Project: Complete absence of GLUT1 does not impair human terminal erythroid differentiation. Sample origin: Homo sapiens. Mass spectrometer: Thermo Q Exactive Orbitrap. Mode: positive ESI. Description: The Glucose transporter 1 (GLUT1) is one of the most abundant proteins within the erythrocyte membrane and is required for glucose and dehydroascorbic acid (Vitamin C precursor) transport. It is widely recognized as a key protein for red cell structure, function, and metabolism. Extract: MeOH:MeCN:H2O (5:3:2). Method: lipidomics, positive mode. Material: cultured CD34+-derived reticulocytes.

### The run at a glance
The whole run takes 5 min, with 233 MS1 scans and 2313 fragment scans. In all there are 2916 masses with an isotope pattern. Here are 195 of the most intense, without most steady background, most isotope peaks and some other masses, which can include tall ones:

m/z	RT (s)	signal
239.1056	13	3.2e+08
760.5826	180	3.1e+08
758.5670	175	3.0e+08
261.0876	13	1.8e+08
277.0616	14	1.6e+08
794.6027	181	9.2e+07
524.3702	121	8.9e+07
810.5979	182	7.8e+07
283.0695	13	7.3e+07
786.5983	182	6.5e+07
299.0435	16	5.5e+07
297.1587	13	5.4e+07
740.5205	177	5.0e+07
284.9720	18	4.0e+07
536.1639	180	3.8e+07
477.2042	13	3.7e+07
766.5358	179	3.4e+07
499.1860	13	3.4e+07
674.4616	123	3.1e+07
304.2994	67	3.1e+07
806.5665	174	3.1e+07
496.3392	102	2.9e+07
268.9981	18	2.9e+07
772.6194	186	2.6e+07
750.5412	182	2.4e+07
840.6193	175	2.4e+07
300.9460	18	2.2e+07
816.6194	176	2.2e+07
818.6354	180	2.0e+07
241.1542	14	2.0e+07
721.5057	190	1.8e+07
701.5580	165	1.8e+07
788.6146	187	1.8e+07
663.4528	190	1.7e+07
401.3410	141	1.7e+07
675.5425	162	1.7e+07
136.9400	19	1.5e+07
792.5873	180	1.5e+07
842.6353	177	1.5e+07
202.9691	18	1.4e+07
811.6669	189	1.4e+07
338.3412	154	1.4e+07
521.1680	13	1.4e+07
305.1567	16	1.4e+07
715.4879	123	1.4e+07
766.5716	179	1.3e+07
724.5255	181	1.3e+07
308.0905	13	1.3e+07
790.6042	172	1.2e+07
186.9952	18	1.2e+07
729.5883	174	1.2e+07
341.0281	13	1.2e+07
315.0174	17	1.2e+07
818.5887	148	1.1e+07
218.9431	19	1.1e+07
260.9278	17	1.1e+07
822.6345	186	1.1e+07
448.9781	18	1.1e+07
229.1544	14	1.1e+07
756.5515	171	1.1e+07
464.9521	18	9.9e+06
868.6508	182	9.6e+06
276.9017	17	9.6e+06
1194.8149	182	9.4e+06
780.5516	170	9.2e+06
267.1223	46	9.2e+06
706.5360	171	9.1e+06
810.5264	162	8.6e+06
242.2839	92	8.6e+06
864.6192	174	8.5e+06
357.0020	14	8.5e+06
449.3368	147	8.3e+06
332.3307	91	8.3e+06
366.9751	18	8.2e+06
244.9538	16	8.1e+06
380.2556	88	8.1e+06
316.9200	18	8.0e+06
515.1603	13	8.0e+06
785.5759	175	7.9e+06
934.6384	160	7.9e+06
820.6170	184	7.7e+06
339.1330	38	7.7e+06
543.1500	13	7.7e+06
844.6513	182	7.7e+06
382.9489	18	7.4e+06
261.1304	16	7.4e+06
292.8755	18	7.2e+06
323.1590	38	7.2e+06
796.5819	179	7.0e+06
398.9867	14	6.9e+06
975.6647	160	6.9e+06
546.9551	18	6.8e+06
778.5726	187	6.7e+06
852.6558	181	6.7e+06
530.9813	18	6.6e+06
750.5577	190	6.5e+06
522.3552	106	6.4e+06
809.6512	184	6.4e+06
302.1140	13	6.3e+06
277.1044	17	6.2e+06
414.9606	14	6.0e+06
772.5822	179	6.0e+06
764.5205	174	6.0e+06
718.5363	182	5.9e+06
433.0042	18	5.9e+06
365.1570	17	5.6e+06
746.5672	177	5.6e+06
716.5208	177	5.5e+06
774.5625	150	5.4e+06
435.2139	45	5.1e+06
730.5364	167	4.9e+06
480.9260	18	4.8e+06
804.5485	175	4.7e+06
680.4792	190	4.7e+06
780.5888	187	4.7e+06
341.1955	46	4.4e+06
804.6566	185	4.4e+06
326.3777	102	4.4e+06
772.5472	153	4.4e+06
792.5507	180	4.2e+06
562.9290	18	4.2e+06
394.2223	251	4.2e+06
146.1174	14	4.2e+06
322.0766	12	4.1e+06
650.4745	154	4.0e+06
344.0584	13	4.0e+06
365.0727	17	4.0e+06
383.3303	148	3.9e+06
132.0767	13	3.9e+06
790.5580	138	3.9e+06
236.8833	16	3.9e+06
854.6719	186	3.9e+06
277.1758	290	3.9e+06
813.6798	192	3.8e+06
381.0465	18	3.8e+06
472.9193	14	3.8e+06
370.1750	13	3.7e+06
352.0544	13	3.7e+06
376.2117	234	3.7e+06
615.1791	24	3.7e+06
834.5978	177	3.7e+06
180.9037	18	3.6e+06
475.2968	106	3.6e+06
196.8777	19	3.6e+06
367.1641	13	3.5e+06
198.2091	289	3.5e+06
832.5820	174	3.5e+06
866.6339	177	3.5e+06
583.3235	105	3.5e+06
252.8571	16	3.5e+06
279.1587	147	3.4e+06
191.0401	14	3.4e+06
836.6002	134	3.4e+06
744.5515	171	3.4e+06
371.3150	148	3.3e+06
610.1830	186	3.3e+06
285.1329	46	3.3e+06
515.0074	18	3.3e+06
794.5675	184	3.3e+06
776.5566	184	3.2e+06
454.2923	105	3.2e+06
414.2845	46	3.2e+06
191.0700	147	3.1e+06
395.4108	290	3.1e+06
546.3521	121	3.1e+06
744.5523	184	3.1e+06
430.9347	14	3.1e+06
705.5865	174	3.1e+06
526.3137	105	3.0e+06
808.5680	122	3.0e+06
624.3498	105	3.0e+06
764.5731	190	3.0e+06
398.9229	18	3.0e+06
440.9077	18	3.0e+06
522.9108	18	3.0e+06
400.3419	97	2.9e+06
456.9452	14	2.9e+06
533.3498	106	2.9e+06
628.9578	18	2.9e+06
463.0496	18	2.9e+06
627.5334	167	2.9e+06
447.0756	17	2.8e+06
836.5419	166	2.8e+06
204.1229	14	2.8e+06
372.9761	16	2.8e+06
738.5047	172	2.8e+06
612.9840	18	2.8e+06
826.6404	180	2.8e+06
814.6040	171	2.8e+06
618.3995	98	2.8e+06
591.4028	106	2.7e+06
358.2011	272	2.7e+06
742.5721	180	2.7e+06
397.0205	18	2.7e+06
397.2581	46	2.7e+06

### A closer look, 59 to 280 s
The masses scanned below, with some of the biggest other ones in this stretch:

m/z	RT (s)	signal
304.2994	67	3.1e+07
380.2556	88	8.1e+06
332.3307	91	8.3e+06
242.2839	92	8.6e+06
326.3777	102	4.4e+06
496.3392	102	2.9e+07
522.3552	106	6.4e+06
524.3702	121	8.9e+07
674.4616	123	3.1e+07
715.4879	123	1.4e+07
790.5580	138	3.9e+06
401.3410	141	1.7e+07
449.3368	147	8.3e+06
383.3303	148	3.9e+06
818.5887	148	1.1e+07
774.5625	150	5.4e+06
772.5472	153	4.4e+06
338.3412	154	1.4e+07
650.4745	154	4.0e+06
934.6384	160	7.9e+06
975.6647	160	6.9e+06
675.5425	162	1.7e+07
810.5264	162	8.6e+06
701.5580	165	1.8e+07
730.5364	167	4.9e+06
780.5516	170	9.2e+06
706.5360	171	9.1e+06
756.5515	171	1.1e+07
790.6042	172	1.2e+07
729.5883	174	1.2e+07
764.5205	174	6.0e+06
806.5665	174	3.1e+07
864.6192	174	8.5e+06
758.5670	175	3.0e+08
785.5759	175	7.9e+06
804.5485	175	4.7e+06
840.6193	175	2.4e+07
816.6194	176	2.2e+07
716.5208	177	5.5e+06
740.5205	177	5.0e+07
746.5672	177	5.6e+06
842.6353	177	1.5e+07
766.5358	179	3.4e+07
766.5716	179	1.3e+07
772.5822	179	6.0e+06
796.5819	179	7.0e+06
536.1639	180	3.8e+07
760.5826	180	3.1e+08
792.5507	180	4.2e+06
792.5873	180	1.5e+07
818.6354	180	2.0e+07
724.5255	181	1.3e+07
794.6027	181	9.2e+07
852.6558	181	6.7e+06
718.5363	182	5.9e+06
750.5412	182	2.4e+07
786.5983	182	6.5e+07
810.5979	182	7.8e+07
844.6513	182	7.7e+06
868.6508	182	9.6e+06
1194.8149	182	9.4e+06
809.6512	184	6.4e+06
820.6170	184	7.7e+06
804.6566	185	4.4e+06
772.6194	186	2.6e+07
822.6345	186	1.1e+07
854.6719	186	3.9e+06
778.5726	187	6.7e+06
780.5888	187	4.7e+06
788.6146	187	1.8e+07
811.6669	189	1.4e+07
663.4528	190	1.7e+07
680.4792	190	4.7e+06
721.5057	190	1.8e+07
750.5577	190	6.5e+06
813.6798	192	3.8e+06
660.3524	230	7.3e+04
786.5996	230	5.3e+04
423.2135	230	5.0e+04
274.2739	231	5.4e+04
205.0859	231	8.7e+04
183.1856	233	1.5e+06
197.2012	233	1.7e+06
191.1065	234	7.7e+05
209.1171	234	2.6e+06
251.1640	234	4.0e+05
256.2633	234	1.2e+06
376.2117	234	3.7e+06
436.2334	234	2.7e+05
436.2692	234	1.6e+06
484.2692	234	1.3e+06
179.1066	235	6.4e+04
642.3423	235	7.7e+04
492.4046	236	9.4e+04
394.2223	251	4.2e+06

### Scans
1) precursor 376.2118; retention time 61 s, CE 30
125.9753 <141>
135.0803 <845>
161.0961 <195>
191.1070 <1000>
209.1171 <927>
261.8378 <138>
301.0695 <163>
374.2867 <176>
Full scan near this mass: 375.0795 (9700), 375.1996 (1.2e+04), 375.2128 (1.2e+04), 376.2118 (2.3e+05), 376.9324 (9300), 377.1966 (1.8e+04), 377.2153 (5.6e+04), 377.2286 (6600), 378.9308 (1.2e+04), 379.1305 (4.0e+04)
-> Likely Bisphenol A (2,3-dihydroxypropyl) glycidyl ether, CC(C)(c1ccc(OCC(O)CO)cc1)c1ccc(OCC2CO2)cc1 (C21H26O5, [M+NH4]+). (p = 0.87). Likely class: Benzene and substituted derivatives.
Peaks:
135.0803 = C9H11O+
161.0961 = C11H13O+
191.1070 = C12H15O2+ (piece *C(C)(C)c1ccc(OCC2CO2)cc1)
209.1171 = C12H17O3+ (piece *C(C)(C)c1ccc(OCC(O)CO)cc1)
Chance of each structure for C21H26O5 [M+NH4]+:
Bisphenol A (2,3-dihydroxypropyl) glycidyl ether, CC(C)(c1ccc(OCC(O)CO)cc1)c1ccc(OCC2CO2)cc1 0.87
not listed 0.13

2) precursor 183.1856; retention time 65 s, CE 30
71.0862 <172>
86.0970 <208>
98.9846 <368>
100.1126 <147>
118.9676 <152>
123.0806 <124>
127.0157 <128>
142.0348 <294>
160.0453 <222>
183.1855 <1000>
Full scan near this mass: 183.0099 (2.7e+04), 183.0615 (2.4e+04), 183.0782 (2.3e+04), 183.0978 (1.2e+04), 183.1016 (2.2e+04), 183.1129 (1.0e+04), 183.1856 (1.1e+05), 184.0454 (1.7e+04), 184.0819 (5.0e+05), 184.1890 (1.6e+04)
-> Best ion formula, uncertain: C11H23N2+. This spectrum alone may not be enough to confirm it. The spectrum may be mixed.

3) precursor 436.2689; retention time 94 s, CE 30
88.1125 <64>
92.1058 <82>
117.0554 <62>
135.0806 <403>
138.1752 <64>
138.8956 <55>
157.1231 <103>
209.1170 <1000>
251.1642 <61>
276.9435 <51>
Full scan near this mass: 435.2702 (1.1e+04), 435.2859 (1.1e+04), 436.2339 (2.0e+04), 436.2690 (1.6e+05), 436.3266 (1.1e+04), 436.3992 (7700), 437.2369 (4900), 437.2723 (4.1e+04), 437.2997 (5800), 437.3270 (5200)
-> Likely CC(C)OCC(O)COc1ccc(C(C)(C)c2ccc(OCC(O)CO)cc2)cc1 (C24H34O6, [M+NH4]+). (p = 0.77). Likely class: Benzene and substituted derivatives.
Peaks:
117.0554 = C5H9O3+
135.0806 = C9H11O+
157.1231 = C9H17O2+
209.1170 = C12H17O3+
251.1642 = C15H23O3+ (piece *C(C)(C)c1ccc(OCC(O)COC(C)C)cc1)
Chance of each structure for C24H34O6 [M+NH4]+:
CC(C)OCC(O)COc1ccc(C(C)(C)c2ccc(OCC(O)CO)cc2)cc1 0.77
not listed 0.23

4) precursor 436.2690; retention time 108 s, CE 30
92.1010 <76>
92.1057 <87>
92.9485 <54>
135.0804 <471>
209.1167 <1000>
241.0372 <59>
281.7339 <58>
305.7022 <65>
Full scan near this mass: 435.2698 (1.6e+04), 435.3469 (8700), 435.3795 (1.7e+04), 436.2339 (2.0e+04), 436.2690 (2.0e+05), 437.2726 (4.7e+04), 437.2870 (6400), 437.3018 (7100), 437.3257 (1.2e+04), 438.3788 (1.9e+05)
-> Best ion formula, uncertain: C24H38NO6+. This ion alone may not settle the call.

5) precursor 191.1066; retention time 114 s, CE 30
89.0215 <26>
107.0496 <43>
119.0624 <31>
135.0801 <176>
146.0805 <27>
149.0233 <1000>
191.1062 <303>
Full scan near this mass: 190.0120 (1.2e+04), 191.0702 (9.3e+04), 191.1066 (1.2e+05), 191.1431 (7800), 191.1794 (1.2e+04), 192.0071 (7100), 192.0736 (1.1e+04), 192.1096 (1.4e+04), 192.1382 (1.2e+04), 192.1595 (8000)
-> This mass peaks at the same time as that of scan 1, which has this ion among its fragments, so it may be a piece broken off in the ion source. Without that clue: Ion formula C12H15O2+; adduct and structure open. This ion alone may not settle the call. Much of the strong signal is not assigned to this ion. The spectrum may be mixed.

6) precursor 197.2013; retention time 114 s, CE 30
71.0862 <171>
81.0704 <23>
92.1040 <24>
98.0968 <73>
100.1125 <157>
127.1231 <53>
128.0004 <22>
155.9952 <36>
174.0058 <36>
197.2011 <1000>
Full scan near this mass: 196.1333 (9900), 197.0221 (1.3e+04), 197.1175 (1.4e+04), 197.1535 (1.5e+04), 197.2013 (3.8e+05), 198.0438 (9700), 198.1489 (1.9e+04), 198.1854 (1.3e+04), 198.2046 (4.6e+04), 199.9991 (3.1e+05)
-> Ion formula C12H25N2+; adduct and structure open. (p = 0.99).
Peaks:
71.0862 = C5H11+ (loss of C7H14N2)
81.0704 = C6H9+ (loss of C6H16N2)
98.0968 = C6H12N+ (loss of C6H13N)
100.1125 = C6H14N+ (loss of C6H11N)
127.1231 = C7H15N2+ (loss of C5H10)
197.2011 = C12H25N2+ precursor

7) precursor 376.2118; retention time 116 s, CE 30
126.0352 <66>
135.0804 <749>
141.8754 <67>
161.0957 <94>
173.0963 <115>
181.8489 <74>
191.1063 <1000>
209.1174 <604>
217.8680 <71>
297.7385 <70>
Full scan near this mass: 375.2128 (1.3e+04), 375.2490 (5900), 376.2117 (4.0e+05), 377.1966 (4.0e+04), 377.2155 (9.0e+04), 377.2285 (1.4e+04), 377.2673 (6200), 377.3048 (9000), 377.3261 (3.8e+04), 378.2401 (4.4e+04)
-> Neutral formula C21H26O5 ([M+NH4]+); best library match Bisphenol A (2,3-dihydroxypropyl) glycidyl ether, SMILES C(Oc1ccc(C(C)(C)c2ccc(OCC(O)CO)cc2)cc1)C1CO1. A positional isomer or stereoisomer could give the same spectrum.
Peaks:
135.0804 = C9H11O+
161.0957 = C11H13O+
173.0963 = C12H13O+
191.1063 = C12H15O2+ (piece *C(C)(C)c1ccc(OCC2CO2)cc1)
209.1174 = C12H17O3+ (piece *C(C)(C)c1ccc(OCC(O)CO)cc1)

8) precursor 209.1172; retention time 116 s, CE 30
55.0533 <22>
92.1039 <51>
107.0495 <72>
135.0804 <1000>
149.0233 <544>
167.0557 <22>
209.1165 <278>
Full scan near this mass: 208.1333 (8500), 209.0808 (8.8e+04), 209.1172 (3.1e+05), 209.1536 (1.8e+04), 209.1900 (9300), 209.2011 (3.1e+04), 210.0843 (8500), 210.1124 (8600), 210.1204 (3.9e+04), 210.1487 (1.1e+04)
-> This mass peaks at the same time as that of scan 1, whose fragments include this mass, so it may be a piece formed before the scan. Going by this scan only: Ion formula C12H17O3+; adduct and structure open. May be an in-source fragment. (p = 0.99).
Peaks:
107.0495 = C7H7O+ (loss of C5H10O2)
135.0804 = C9H11O+ (loss of C3H6O2)
209.1165 = C12H17O3+ precursor

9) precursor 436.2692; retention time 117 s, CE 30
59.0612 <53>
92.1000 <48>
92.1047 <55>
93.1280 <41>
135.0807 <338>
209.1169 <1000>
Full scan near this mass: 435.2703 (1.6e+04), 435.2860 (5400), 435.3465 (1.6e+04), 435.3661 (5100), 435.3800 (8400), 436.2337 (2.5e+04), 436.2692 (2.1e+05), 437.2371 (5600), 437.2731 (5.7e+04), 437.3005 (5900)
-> Likely CC(C)OCC(O)COc1ccc(C(C)(C)c2ccc(OCC(O)CO)cc2)cc1 (C24H34O6, [M+NH4]+). (p = 0.77). Likely class: Benzene and substituted derivatives.
Peaks:
135.0807 = C9H11O+
209.1169 = C12H17O3+
Chance of each structure for C24H34O6 [M+NH4]+:
CC(C)OCC(O)COc1ccc(C(C)(C)c2ccc(OCC(O)CO)cc2)cc1 0.77
not listed 0.23

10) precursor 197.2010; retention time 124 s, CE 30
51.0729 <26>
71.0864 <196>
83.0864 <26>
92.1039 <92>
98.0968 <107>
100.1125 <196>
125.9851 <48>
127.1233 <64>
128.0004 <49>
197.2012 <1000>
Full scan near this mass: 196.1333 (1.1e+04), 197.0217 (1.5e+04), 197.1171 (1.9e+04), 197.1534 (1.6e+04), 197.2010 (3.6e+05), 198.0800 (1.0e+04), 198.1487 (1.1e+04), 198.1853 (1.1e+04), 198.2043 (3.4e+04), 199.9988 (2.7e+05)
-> Ion formula C12H25N2+; adduct and structure open. (p = 0.99).
Peaks:
71.0864 = C5H11+ (loss of C7H14N2)
83.0864 = C6H11+ (loss of C6H14N2)
98.0968 = C6H12N+ (loss of C6H13N)
100.1125 = C6H14N+ (loss of C6H11N)
127.1233 = C7H15N2+ (loss of C5H10)
197.2012 = C12H25N2+ precursor

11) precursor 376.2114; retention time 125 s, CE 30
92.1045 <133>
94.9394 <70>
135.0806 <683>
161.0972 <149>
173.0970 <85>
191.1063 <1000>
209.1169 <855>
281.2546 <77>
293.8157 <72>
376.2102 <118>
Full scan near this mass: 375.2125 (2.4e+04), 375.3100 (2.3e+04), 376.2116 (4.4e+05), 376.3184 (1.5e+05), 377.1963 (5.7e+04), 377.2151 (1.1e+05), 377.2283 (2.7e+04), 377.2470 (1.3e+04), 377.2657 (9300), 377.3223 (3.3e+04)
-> Likely Bisphenol A (2,3-dihydroxypropyl) glycidyl ether, CC(C)(c1ccc(OCC(O)CO)cc1)c1ccc(OCC2CO2)cc1 (C21H26O5, [M+NH4]+). (p = 0.88). Likely class: Benzene and substituted derivatives.
Peaks:
135.0806 = C9H11O+
161.0972 = C11H13O+
173.0970 = C12H13O+
191.1063 = C12H15O2+ (piece *C(C)(C)c1ccc(OCC2CO2)cc1)
209.1169 = C12H17O3+ (piece *C(C)(C)c1ccc(OCC(O)CO)cc1)
376.2102 = C21H30NO5+ precursor
Chance of each structure for C21H26O5 [M+NH4]+:
Bisphenol A (2,3-dihydroxypropyl) glycidyl ether, CC(C)(c1ccc(OCC(O)CO)cc1)c1ccc(OCC2CO2)cc1 0.88
not listed 0.12

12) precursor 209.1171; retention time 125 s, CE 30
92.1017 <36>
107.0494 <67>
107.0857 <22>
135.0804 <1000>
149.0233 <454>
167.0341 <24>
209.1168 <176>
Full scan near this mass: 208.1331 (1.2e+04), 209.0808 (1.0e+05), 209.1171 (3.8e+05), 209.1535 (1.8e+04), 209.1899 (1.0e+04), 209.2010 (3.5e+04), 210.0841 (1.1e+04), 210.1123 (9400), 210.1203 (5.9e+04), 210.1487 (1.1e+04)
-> This mass peaks at the same time as that of scan 1, whose fragments include this mass, so it may be a piece broken off in the ion source. Going by this scan only: Ion formula C12H17O3+; adduct and structure open. May be an in-source fragment. (p = 0.99).
Peaks:
107.0494 = C7H7O+ (loss of C5H10O2)
135.0804 = C9H11O+ (loss of C3H6O2)
209.1168 = C12H17O3+ precursor

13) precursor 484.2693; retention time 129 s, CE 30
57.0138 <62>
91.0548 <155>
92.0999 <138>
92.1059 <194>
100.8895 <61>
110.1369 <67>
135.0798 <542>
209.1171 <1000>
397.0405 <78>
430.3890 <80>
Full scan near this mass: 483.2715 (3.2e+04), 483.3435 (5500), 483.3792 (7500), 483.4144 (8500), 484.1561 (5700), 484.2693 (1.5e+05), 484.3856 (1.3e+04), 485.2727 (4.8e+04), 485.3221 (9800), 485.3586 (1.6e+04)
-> Ion formula C28H38NO6+; adduct and structure open. This ion alone may not settle the call. (p = 0.90).
Peaks:
91.0548 = C7H7+
135.0798 = C9H11O+
209.1171 = C12H17O3+

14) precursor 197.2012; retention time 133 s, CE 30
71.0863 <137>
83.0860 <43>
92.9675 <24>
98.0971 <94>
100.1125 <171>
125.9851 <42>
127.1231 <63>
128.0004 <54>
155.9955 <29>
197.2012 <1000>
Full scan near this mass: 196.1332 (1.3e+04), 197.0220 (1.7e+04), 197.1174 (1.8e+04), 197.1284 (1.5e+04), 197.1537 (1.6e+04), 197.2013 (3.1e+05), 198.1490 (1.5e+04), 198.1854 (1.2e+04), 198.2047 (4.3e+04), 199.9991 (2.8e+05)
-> Ion formula C12H25N2+; adduct and structure open. (p = 0.99).
Peaks:
71.0863 = C5H11+ (loss of C7H14N2)
83.0860 = C6H11+ (loss of C6H14N2)
98.0971 = C6H12N+ (loss of C6H13N)
100.1125 = C6H14N+ (loss of C6H11N)
127.1231 = C7H15N2+ (loss of C5H10)
197.2012 = C12H25N2+ precursor

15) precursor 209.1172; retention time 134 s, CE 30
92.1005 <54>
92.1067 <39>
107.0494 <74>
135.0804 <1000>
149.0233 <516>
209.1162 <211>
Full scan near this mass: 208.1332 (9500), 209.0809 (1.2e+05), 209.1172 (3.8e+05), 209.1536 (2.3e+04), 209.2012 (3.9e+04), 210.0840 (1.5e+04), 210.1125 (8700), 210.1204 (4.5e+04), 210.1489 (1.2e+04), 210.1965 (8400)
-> This mass peaks at the same time as that of scan 1, whose fragments include this mass, so it may be a piece formed before the scan. Going by this scan only: Ion formula C12H17O3+; adduct and structure open. May be an in-source fragment. (p = 0.99).
Peaks:
107.0494 = C7H7O+ (loss of C5H10O2)
135.0804 = C9H11O+ (loss of C3H6O2)
209.1162 = C12H17O3+ precursor

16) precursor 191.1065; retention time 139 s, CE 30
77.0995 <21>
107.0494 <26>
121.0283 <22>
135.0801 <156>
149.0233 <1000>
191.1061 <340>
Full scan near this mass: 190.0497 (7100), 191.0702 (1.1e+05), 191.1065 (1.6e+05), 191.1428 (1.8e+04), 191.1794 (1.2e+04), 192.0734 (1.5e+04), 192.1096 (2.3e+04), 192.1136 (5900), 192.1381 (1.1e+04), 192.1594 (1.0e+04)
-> This mass peaks at the same time as that of scan 1, which has this ion among its fragments, so it may be a piece formed before the scan. Going by this scan only: Ion formula C12H15O2+; adduct and structure open. This ion alone may not settle the call. Much of the strong signal is not assigned to this ion. The spectrum may be mixed.

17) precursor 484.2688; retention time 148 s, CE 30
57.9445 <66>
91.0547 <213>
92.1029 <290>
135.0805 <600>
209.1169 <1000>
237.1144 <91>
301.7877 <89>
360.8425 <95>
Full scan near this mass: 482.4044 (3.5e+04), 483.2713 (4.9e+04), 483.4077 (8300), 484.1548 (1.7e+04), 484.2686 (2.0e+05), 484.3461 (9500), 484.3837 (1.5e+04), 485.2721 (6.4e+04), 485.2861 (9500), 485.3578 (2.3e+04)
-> C28H38NO6+; most likely C28H34O6 as [M+NH4]+. No structure assigned. (p = 0.96). Likely class: Benzene and substituted derivatives.
Peaks:
91.0547 = C7H7+
135.0805 = C9H11O+
209.1169 = C12H17O3+
Chance of each structure for C28H34O6 [M+NH4]+:
CC(C)(c1ccc(OCC(O)CO)cc1)c1ccc(OCC(O)COCc2ccccc2)cc1 (in silico) 0.22
not listed 0.78

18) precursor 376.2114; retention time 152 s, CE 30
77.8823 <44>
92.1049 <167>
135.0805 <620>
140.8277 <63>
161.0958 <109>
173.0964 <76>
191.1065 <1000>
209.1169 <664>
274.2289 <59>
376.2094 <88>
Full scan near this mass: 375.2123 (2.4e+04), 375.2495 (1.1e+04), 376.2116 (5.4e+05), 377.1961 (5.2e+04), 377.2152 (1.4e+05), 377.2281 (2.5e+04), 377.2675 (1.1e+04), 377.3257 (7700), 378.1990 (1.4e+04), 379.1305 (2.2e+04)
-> Level 2: Bisphenol A (2,3-dihydroxypropyl) glycidyl ether | C21H26O5 | [M+NH4]+ | CC(C)(c1ccc(OCC(O)CO)cc1)c1ccc(OCC2CO2)cc1.
Peaks:
135.0805 = C9H11O+
161.0958 = C11H13O+
173.0964 = C12H13O+
191.1065 = C12H15O2+ (piece *C(C)(C)c1ccc(OCC2CO2)cc1)
209.1169 = C12H17O3+ (piece *C(C)(C)c1ccc(OCC(O)CO)cc1)
376.2094 = C21H30NO5+ precursor

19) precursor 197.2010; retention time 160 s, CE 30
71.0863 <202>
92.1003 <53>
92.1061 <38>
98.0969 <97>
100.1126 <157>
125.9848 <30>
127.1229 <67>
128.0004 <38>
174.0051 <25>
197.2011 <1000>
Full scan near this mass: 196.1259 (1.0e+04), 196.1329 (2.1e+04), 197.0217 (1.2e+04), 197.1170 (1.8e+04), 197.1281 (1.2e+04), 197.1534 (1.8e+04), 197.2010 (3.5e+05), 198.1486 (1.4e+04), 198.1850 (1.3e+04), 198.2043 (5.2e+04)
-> Ion formula C12H25N2+; adduct and structure open. (p = 0.99).
Peaks:
71.0863 = C5H11+ (loss of C7H14N2)
98.0969 = C6H12N+ (loss of C6H13N)
100.1126 = C6H14N+ (loss of C6H11N)
127.1229 = C7H15N2+ (loss of C5H10)
197.2011 = C12H25N2+ precursor

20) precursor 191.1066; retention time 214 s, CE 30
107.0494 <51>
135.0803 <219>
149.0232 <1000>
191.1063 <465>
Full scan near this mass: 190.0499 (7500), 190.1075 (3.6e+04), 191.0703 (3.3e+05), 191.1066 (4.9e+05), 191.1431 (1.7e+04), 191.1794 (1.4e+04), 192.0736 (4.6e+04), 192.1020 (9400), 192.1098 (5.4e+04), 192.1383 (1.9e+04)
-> This mass peaks at the same time as that of scan 1, which has this ion among its fragments, so it may be a piece formed before the scan. Without that clue: Ion formula C12H15O2+; adduct and structure open. This ion alone may not settle the call. Much of the strong signal is not assigned to this ion.

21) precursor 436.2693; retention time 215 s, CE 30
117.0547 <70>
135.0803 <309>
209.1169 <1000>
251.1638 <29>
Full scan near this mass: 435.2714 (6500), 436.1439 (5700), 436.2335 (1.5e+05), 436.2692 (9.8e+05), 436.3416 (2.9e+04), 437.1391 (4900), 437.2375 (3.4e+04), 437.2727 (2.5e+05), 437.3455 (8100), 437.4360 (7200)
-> Likely CC(C)OCC(O)COc1ccc(C(C)(C)c2ccc(OCC(O)CO)cc2)cc1 (C24H34O6, [M+NH4]+). (p = 0.78). Likely class: Benzene and substituted derivatives.
Peaks:
117.0547 = C5H9O3+
135.0803 = C9H11O+
209.1169 = C12H17O3+
Chance of each structure for C24H34O6 [M+NH4]+:
CC(C)OCC(O)COc1ccc(C(C)(C)c2ccc(OCC(O)CO)cc2)cc1 0.78
not listed 0.22

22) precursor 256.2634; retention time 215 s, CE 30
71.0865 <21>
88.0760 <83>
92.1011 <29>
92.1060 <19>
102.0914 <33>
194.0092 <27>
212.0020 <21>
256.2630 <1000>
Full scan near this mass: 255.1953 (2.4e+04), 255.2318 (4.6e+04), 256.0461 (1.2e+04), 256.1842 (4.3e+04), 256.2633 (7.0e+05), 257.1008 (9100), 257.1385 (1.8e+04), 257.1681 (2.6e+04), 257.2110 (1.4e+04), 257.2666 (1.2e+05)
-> C16H34NO+; most likely C16H33NO as [M+H]+. No structure assigned. (p = 0.85). Likely class: Fatty Acyls.
Peaks:
71.0865 = C5H11+ (loss of C11H23NO)
88.0760 = C4H10NO+ (loss of C12H24)
102.0914 = C5H12NO+ (loss of C11H22)
256.2630 = C16H34NO+ precursor

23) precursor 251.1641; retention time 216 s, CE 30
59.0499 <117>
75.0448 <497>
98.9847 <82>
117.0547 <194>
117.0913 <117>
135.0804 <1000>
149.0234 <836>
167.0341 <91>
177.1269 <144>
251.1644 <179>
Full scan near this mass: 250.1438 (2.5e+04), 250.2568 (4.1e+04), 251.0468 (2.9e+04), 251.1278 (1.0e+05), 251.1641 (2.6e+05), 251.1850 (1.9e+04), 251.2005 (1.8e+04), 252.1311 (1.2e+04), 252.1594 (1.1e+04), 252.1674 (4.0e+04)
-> Ion formula C15H23O3+; adduct and structure open. May be an in-source fragment. (p = 0.99).
Peaks:
59.0499 = C3H7O+ (loss of C12H16O2)
75.0448 = C3H7O2+ (loss of C12H16O)
117.0547 = C5H9O3+ (loss of C10H14)
117.0913 = C6H13O2+ (loss of C9H10O)
135.0804 = C9H11O+ (loss of C6H12O2)
177.1269 = C12H17O+ (loss of C3H6O2)
251.1644 = C15H23O3+ precursor

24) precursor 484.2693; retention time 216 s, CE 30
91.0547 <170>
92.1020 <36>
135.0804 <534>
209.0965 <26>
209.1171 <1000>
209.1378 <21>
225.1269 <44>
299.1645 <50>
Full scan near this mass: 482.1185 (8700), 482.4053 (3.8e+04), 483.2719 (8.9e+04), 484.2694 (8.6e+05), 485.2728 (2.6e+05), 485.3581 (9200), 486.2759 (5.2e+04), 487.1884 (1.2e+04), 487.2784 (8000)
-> C28H38NO6+; most likely C28H34O6 as [M+NH4]+. No structure assigned. (p = 0.99). Likely class: Benzene and substituted derivatives.
Peaks:
91.0547 = C7H7+
135.0804 = C9H11O+
209.1171 = C12H17O3+
299.1645 = C19H23O3+ (loss of C9H15NO3)
Chance of each structure for C28H34O6 [M+NH4]+:
CC(C)(c1ccc(OCC(O)CO)cc1)c1ccc(OCC(O)COCc2ccccc2)cc1 (in silico) 0.22
not listed 0.78

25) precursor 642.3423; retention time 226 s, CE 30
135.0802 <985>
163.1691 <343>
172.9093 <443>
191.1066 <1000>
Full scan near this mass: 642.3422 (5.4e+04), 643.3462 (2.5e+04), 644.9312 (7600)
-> C39H48NO7+; most likely C39H44O7 as [M+NH4]+. No structure assigned. (p = 0.81).
Peaks:
135.0802 = C9H11O+
191.1066 = C12H15O2+
Chance of each structure for C39H44O7 [M+NH4]+:
CC(C)(c1ccc(OCC(O)COc2ccc(C(C)(C)c3ccc(OCC4CO4)cc3)cc2)cc1)c1ccc(OCC2CO2)cc1 0.43
CC(C)(c1ccc(OCC(O)COc2ccc(C(C)(C)c3ccc(OC4CCO4)cc3)cc2)cc1)c1ccc(OCC2CO2)cc1 0.06
CC1(Oc2ccc(C(C)(C)c3ccc(OCC(O)COc4ccc(C(C)(C)c5ccc(OCC6CO6)cc5)cc4)cc3)cc2)CO1 0.04
CC(C)(c1ccc(OCC(O)COc2ccc(C(C)(C)c3ccc(C(O)C4CO4)cc3)cc2)cc1)c1ccc(OCC2CO2)cc1 0.03
not listed 0.44

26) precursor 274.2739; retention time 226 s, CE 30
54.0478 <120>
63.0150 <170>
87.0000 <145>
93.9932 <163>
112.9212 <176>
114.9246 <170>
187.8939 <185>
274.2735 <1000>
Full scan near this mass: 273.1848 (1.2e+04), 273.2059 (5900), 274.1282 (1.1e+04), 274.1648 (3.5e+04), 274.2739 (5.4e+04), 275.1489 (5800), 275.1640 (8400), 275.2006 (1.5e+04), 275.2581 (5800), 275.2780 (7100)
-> Best ion formula, uncertain: C16H36NO2+. The spectrum may be mixed.

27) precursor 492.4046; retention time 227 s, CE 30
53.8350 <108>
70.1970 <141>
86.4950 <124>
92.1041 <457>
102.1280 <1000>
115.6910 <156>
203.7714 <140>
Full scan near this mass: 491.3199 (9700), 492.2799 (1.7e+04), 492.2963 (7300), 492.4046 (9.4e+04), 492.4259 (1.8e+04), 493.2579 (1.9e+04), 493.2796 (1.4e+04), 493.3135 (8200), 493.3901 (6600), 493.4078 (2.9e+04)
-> Best ion formula, uncertain: C30H54NO4+. Much of the strong signal is not assigned to this ion.

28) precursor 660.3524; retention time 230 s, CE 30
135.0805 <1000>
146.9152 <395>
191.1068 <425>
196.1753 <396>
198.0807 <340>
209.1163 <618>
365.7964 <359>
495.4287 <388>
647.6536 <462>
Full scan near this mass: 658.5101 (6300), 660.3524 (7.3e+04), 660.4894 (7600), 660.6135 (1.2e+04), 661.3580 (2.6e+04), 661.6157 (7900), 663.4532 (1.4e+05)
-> Best ion formula, uncertain: C39H50NO8+. This ion alone may not settle the call. Much of the strong signal is not assigned to this ion.

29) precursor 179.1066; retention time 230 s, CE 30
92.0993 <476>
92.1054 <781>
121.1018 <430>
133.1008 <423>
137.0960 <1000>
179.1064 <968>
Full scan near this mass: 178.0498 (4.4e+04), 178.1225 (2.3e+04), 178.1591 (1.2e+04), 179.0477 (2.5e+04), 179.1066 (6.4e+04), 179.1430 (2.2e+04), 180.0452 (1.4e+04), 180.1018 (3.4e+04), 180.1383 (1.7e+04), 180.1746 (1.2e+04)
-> C11H15O2+; most likely C11H14O2 as [M+H]+. No structure assigned. This scan alone may not settle the call. (p = 0.89) The spectrum may be mixed.
Peaks:
121.1018 = C9H13+ (loss of C2H2O2)
133.1008 = C10H13+ (loss of CH2O2)
137.0960 = C9H13O+ (loss of C2H2O)
179.1064 = C11H15O2+ precursor

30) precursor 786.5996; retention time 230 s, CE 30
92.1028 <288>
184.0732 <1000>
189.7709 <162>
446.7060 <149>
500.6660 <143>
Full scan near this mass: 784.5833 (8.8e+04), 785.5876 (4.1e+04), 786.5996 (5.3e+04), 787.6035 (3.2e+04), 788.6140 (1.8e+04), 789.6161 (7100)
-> phosphatidylcholine; PC 36:2; C44H84NO8P; [M+H]+.
Peaks:
184.0732 = C5H15NO4P+

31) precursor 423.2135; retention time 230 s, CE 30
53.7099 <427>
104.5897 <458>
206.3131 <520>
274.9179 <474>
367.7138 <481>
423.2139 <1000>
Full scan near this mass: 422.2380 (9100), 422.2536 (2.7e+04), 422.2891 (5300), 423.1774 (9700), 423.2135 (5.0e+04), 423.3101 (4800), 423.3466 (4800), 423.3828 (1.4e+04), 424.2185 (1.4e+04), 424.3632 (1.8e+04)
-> Ion formula C24H32NaO5+; adduct and structure open. This ion alone may not settle the call. Much of the strong signal is not assigned to this ion.

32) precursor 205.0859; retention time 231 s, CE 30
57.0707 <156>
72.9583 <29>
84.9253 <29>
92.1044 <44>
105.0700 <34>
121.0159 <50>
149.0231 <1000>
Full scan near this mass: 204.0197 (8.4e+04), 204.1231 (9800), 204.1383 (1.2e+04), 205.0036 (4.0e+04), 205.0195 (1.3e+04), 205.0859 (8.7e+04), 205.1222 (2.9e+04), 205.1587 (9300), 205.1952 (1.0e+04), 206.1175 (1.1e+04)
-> Best ion formula, uncertain: C12H13O3+. (p = 0.88) Likely class: Benzene and substituted derivatives. The spectrum may be mixed.
Peaks:
57.0707 = C4H9+ (loss of C8H4O3)
149.0231 = C8H5O3+ (loss of C4H8)

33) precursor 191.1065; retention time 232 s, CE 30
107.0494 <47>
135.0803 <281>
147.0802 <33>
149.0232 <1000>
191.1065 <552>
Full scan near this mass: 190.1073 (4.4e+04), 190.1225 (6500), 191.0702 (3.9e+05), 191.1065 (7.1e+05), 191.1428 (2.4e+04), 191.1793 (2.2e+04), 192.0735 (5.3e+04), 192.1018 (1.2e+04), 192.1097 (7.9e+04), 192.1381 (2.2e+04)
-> This mass peaks at the same time as that of scan 1, whose fragments include this mass, so it may be a piece formed before the scan. Going by this scan only: Ion formula C12H15O2+; adduct and structure open. This ion alone may not settle the call. Much of the strong signal is not assigned to this ion.

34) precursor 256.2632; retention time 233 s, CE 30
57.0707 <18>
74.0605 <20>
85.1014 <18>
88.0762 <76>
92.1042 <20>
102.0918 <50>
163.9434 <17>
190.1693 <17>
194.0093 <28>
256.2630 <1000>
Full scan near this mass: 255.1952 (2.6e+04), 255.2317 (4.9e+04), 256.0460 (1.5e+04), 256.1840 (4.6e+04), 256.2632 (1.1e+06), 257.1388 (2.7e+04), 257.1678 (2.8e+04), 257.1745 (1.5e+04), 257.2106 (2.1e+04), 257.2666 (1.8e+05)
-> [M+H]+ of C16H33NO; a weak lead is Palmitamide, CCCCCCCCCCCCCCCC(N)=O or something close to it. (p = 0.60).
Peaks:
57.0707 = C4H9+ (loss of C12H25NO)
74.0605 = C3H8NO+ (loss of C13H26)
85.1014 = C6H13+ (loss of C10H21NO)
88.0762 = C4H10NO+ (loss of C12H24)
102.0918 = C5H12NO+ (loss of C11H22)
256.2630 = C16H34NO+ precursor
Chance of each structure for C16H33NO [M+H]+:
Palmitamide, CCCCCCCCCCCCCCCC(N)=O 0.39
4-Dodecylmorpholine, CCCCCCCCCCCCN1CCOCC1 0.05
not listed 0.56

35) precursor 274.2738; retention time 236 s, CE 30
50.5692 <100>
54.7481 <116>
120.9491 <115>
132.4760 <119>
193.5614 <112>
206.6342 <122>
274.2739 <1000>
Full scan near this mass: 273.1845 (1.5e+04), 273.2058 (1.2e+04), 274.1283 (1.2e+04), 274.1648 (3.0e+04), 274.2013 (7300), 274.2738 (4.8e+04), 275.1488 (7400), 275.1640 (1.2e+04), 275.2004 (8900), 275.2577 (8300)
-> Ion formula C16H36NO2+; adduct and structure open. This scan alone may not settle the call. The spectrum may be mixed.

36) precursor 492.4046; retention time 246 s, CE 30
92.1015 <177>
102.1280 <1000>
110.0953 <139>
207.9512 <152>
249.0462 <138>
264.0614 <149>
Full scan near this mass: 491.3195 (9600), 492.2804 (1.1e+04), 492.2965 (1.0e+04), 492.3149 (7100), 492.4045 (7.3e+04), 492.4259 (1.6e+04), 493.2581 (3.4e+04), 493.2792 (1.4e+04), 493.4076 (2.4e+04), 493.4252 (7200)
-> Best ion formula, uncertain: C30H54NO4+. (p = 0.51).
Peaks:
102.1280 = C6H16N+

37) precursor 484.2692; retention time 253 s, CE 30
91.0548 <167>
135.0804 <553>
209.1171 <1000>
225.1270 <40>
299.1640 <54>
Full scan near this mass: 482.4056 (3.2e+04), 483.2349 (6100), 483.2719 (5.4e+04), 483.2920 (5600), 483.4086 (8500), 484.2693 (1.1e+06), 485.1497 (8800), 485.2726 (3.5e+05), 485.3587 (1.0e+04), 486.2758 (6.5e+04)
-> Ion formula C28H38NO6+; adduct and structure open. (p = 0.99). Likely class: Benzene and substituted derivatives.
Peaks:
91.0548 = C7H7+
135.0804 = C9H11O+
209.1171 = C12H17O3+
299.1640 = C19H23O3+ (loss of C9H15NO3)

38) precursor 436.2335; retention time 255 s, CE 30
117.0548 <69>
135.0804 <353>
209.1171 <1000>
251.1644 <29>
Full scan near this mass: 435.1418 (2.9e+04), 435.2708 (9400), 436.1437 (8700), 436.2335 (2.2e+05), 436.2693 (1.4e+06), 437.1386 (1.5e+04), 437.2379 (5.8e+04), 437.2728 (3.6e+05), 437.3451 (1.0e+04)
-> C23H34NO7+; most likely C23H30O7 as [M+NH4]+. No structure assigned. (p = 0.97). Likely class: Benzene and substituted derivatives.
Peaks:
117.0548 = C5H9O3+
135.0804 = C9H11O+
209.1171 = C12H17O3+
Chance of each structure for C23H30O7 [M+NH4]+:
CC(=O)OCC(O)COc1ccc(C(C)(C)c2ccc(OCC(O)CO)cc2)cc1 (in silico) 0.15
CC(=O)OC(CO)COc1ccc(C(C)(C)c2ccc(OCC(O)CO)cc2)cc1 (in silico) 0.04
not listed 0.81

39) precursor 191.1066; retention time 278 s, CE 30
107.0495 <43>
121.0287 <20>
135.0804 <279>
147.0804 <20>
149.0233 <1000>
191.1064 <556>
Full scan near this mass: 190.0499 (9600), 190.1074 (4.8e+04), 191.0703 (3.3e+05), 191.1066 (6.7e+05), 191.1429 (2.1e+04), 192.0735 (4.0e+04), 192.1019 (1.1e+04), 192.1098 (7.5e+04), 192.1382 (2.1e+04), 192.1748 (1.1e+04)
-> This mass peaks at the same time as that of scan 1, which has this ion among its fragments, so it may be a piece broken off in the ion source. Without that clue: Ion formula C12H15O2+; adduct and structure open. This ion alone may not settle the call. Much of the strong signal is not assigned to this ion.

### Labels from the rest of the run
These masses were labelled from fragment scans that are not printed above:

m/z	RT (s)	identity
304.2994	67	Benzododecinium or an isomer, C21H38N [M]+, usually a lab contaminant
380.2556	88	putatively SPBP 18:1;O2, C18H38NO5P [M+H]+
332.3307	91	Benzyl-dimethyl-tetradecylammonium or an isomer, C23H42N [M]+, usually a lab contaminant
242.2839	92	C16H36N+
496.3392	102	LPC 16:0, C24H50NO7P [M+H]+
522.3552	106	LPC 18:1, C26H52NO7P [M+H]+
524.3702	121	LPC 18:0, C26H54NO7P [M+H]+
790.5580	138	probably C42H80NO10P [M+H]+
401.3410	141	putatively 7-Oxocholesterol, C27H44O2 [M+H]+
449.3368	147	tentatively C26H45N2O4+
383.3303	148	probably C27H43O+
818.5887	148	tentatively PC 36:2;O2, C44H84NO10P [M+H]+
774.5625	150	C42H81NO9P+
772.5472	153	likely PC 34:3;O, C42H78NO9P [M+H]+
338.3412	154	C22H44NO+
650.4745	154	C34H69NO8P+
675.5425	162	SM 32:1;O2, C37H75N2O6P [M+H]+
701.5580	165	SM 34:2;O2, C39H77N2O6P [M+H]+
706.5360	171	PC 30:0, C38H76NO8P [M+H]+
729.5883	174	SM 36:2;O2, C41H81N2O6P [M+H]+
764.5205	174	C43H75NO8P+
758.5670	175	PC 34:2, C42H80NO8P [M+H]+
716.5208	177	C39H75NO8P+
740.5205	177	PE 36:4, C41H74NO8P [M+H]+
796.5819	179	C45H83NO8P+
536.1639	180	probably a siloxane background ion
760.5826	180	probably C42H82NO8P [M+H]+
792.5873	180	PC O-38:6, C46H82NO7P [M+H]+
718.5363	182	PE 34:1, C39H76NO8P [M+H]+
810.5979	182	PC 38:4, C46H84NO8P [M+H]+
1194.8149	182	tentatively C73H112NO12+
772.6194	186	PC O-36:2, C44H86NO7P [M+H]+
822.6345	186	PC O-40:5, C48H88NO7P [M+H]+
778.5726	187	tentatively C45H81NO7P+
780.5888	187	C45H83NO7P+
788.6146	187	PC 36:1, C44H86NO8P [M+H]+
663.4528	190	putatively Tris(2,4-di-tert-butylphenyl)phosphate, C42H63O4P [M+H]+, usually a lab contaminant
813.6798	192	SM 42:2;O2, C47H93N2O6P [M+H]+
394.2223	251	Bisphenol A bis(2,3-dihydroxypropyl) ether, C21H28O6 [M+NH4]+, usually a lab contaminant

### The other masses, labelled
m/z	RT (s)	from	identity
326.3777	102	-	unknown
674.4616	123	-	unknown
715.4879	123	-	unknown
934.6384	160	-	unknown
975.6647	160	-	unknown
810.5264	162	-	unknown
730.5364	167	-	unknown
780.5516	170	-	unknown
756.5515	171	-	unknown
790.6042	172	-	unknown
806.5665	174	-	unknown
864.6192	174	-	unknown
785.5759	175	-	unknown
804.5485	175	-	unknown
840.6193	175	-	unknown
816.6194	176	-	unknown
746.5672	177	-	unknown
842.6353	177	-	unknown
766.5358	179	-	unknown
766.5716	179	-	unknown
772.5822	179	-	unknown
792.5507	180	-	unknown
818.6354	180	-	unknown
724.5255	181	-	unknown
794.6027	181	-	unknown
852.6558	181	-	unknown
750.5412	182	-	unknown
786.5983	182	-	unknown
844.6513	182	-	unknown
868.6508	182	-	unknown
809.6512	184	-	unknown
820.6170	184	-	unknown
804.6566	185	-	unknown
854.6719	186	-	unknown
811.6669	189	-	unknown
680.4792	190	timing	probably [M+NH4]+ of the molecule that gives 663.4528 (putatively Tris(2,4-di-tert-butylphenyl)phosphate), usually a lab contaminant
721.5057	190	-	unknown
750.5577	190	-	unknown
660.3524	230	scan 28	tentatively C39H50NO8+ (the spectrum may be mixed)
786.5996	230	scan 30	PC 36:2, C44H84NO8P [M+H]+
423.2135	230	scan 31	probably C24H32NaO5+ (the spectrum may be mixed)
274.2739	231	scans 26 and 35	tentatively C16H36NO2+ (the spectrum may be mixed)
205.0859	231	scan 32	tentatively C12H13O3+ (the spectrum may be mixed)
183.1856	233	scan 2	tentatively C11H23N2+ (the spectrum may be mixed)
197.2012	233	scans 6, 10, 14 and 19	C12H25N2+
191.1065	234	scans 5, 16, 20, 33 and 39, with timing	C12H15O2+, probably an in-source fragment of the molecule that gives 376.2117 (C21H26O5), usually a lab contaminant
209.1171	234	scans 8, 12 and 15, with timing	C12H17O3+, probably an in-source fragment of the molecule that gives 376.2117 (C21H26O5), usually a lab contaminant
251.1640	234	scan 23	C15H23O3+
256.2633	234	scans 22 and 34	tentatively Palmitamide or an isomer, C16H33NO [M+H]+, usually a lab contaminant
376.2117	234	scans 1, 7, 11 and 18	likely Bisphenol A (2,3-dihydroxypropyl) glycidyl ether, C21H26O5 [M+NH4]+, usually a lab contaminant
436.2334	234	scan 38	probably C23H30O7 [M+NH4]+
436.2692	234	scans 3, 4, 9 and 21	likely CC(C)OCC(O)COc1ccc(C(C)(C)c2ccc(OCC(O)CO)cc2)cc1, C24H34O6 [M+NH4]+, usually a lab contaminant
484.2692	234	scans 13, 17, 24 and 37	probably C28H34O6 [M+NH4]+
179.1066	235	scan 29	probably C11H14O2 [M+H]+ (the spectrum may be mixed)
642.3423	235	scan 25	probably C39H44O7 [M+NH4]+
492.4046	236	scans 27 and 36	tentatively C30H54NO4+ (the spectrum may be mixed)

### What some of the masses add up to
- At 190 s, 2 masses probably come from one molecule, putatively Tris(2,4-di-tert-butylphenyl)phosphate (C42H63O4P), usually a lab contaminant: 663.4528 [M+H]+ and 680.4792 [M+NH4]+.
- At 234 s, 3 masses probably come from one molecule, likely Bisphenol A (2,3-dihydroxypropyl) glycidyl ether (C21H26O5), usually a lab contaminant: 376.2117 [M+NH4]+, 191.1065 fragment and 209.1171 fragment.